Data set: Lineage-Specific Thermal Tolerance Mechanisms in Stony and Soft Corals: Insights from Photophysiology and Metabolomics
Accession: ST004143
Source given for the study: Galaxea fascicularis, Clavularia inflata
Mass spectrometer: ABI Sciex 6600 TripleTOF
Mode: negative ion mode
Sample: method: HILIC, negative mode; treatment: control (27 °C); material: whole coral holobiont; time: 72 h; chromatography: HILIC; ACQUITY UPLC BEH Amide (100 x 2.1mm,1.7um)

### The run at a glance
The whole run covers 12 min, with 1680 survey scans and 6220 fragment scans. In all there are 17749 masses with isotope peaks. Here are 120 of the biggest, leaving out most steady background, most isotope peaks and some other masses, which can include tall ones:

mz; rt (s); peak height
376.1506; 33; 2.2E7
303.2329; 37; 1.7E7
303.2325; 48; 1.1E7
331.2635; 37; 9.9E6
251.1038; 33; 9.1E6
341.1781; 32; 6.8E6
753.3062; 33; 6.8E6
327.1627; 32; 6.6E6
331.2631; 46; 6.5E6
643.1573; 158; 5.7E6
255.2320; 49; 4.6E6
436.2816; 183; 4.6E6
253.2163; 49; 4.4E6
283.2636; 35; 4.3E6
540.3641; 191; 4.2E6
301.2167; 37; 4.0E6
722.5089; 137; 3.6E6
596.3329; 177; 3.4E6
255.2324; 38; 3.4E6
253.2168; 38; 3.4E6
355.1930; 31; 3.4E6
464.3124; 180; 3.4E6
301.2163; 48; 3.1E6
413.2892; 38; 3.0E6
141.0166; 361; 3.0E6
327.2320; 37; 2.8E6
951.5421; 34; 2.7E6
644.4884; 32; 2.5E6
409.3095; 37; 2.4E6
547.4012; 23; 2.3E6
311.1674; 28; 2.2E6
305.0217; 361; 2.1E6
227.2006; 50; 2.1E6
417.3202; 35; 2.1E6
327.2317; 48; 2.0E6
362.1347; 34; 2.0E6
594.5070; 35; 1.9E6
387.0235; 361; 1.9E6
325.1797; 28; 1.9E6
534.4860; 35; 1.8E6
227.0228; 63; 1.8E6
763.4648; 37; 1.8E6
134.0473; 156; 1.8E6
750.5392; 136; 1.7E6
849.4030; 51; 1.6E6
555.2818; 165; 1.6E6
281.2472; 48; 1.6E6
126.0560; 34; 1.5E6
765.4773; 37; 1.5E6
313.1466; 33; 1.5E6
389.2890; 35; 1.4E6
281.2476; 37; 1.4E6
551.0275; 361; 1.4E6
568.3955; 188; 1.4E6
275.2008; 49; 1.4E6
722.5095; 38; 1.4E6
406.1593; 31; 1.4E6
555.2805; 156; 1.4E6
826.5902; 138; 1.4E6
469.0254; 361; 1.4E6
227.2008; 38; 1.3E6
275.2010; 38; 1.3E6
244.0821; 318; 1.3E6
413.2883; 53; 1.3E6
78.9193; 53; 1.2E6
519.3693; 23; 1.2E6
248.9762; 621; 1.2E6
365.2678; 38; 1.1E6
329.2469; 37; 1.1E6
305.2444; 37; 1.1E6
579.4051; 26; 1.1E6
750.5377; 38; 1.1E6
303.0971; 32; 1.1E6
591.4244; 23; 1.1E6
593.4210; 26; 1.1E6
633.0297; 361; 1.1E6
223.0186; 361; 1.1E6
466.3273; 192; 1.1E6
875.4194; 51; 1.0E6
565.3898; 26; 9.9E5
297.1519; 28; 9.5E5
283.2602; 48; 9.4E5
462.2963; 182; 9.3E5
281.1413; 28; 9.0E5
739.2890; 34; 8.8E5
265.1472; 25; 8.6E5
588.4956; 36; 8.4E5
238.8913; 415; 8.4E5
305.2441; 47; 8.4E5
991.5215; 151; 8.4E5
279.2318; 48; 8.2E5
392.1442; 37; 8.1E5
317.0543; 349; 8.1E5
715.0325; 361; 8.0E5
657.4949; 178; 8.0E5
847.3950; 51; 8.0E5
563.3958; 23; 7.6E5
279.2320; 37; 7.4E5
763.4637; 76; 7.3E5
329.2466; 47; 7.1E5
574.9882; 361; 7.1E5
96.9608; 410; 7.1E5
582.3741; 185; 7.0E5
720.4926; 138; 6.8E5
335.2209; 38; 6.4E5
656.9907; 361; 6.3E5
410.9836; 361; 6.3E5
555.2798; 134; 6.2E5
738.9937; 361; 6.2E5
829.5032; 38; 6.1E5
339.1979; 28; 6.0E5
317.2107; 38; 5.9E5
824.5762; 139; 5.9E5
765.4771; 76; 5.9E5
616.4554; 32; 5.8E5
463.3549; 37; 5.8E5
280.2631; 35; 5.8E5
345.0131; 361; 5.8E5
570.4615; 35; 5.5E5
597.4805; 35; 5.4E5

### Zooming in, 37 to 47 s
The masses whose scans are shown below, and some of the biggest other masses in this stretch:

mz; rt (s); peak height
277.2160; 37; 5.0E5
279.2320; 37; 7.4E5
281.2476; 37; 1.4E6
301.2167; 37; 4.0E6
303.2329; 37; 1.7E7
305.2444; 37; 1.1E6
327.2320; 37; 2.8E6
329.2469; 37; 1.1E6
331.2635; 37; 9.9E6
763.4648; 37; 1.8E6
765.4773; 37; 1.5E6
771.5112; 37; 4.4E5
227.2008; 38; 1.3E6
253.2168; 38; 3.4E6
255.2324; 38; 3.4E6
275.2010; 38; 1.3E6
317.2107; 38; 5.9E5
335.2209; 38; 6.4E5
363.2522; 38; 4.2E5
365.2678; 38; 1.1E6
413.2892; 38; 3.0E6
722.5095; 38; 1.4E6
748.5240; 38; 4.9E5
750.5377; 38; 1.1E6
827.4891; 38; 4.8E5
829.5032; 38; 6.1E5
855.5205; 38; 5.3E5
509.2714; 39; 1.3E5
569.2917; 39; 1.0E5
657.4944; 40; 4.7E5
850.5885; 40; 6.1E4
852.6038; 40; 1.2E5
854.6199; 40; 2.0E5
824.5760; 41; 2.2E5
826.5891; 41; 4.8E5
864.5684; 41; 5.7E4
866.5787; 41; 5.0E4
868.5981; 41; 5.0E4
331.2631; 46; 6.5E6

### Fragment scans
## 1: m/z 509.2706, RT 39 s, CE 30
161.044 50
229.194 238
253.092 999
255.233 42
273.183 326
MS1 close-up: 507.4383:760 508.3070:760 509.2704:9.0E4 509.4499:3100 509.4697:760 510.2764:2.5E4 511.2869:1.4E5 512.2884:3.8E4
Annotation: Probably MGMG 18:5, C27H42O9, as [M-H]-.
Annotated peaks:
- 161.044 C6H9O5-
- 229.194 C17H25-
- 253.092 C9H17O8-
- 255.233 C16H31O2-
- 273.183 C18H25O2-

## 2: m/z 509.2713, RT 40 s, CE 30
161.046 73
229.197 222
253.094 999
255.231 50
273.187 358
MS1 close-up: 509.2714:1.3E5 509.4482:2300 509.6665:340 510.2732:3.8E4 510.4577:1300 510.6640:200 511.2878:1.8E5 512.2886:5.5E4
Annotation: Probably MGMG 18:5, C27H42O9, as [M-H]-.
Annotated peaks:
- 161.046 C6H9O5-
- 229.197 C17H25-
- 253.094 C9H17O8-
- 255.231 C16H31O2-
- 273.187 C18H25O2-

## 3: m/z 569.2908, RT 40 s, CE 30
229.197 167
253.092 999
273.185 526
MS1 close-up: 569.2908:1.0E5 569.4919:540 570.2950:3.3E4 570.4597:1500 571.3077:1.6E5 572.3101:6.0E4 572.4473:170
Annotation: Appears at about the same time as scan 1, and together they fit one molecule, C27H42O9, as [M-H]- there and [M+CH3COO]- here. Tentatively the lipid MGMG 18:5 (C27H42O9, [M+CH3COO]-).
Annotated peaks:
- 229.197 C17H25-
- 253.092 C9H17O8-
- 273.185 C18H25O2-

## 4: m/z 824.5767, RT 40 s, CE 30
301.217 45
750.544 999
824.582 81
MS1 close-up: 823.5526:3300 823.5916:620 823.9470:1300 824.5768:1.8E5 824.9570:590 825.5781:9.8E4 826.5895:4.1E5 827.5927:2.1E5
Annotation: The ion is C46H83NO9P-.
Annotated peaks:
- 301.217 C20H29O2-
- 824.582 precursor

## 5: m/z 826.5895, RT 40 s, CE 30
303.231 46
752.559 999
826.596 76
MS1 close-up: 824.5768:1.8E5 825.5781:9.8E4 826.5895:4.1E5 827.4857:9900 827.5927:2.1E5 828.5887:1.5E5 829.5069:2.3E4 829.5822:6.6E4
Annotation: Likely formula C44H82NO7P ([M+CH3COO]-, ion C46H85NO9P-).
Annotated peaks:
- 303.231 C20H31O2-
- 826.596 precursor

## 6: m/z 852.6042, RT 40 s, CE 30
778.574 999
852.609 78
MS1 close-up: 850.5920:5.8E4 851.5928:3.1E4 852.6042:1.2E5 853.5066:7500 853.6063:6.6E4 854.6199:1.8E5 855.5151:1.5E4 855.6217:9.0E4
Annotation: Probably PC O-38:6, C46H82NO7P, as [M+CH3COO]-. What was isolated is the M+2 isotope of that ion.

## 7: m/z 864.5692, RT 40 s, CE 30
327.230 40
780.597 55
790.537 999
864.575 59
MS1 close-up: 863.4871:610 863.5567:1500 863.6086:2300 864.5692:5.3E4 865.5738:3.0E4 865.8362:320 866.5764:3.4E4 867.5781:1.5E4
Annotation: Tentatively the lipid PC 38:6 (C46H80NO8P, [M+CH3COO]-).

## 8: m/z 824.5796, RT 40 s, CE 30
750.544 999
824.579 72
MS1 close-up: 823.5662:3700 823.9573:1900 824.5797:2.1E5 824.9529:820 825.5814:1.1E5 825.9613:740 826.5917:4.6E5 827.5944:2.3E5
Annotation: The ion is C46H83NO9P-. Class: Glycerophospholipids.

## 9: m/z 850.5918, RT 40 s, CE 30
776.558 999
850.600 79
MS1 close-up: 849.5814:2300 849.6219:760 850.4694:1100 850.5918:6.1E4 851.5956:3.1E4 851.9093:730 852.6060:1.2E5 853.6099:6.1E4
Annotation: Probably PC O-38:6, C46H82NO7P, as [M+CH3COO]-.

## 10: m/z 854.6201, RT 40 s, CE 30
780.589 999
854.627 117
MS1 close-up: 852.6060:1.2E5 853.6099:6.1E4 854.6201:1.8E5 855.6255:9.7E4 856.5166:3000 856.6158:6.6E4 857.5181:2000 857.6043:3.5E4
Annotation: Likely formula C46H86NO7P ([M+CH3COO]-, ion C48H89NO9P-).

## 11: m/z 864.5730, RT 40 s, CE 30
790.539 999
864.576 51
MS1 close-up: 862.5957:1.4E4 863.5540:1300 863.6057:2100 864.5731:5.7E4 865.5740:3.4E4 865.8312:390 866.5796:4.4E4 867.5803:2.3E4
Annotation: The ion is C48H83NO10P-. Class: Glycerophospholipids.

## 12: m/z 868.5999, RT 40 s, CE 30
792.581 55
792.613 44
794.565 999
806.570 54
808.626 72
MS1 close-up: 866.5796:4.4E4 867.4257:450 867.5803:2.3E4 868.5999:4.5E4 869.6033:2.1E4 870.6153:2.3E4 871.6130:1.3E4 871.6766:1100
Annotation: Best ion formula, uncertain: C48H87NO10P-.
Annotated peaks:
- 794.565 C45H81NO8P- loss of C3H6O2

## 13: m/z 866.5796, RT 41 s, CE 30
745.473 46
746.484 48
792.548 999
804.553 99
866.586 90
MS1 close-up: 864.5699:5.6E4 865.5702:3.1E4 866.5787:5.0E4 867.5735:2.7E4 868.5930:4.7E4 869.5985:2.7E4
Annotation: Best ion formula, uncertain: C48H83NO10P-. What was isolated is the M+2 isotope of that ion.

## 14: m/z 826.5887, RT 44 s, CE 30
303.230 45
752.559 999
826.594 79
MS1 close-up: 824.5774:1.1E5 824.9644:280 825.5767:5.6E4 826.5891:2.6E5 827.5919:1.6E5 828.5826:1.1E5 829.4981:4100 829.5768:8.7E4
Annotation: Likely formula C44H82NO7P ([M+CH3COO]-, ion C46H85NO9P-). Class: Glycerophospholipids.
Annotated peaks:
- 303.230 C20H31O2-
- 826.594 precursor

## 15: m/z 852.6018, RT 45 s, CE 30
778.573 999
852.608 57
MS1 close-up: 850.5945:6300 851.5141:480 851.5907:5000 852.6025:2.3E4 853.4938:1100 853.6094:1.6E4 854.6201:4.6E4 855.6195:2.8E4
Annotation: Probably PC O-38:6, C46H82NO7P, as [M+CH3COO]-. What was isolated is the M+2 isotope of that ion.

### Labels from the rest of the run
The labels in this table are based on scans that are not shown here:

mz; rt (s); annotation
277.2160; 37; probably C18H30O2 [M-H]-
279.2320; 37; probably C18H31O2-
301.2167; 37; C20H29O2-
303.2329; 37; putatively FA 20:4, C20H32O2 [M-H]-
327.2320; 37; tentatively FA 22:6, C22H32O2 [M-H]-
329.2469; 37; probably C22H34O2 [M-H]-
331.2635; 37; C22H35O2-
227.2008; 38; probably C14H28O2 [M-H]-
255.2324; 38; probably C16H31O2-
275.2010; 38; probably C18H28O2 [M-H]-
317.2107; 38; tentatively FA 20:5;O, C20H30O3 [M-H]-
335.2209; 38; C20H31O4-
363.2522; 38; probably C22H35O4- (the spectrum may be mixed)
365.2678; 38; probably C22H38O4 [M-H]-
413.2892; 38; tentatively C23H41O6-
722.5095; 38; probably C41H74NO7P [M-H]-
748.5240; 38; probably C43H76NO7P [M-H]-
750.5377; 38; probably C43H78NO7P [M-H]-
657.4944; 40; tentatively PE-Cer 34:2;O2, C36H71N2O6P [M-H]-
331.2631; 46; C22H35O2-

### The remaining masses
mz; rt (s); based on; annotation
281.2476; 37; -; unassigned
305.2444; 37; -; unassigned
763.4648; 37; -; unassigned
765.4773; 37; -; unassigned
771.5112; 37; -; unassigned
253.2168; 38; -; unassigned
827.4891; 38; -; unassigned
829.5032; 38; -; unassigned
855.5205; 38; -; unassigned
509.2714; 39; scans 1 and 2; likely MGMG 18:5, C27H42O9 [M-H]-
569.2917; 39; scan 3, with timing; probably [M+CH3COO]- of the molecule that gives 509.2714 (likely MGMG 18:5)
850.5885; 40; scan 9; likely PC O-38:6, C46H82NO7P [M+CH3COO]-
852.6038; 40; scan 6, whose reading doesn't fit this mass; unassigned
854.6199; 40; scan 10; probably C46H86NO7P [M+CH3COO]-
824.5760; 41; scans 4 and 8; C46H83NO9P-
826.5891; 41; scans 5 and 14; probably C44H82NO7P [M+CH3COO]-
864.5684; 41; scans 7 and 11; tentatively PC 38:6, C46H80NO8P [M+CH3COO]-
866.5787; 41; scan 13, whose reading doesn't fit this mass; unassigned
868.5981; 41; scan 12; tentatively C48H87NO10P-

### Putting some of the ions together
- At 39 s, 2 masses probably come from one molecule, likely MGMG 18:5 (C27H42O9): 509.2714 [M-H]- and 569.2917 [M+CH3COO]-.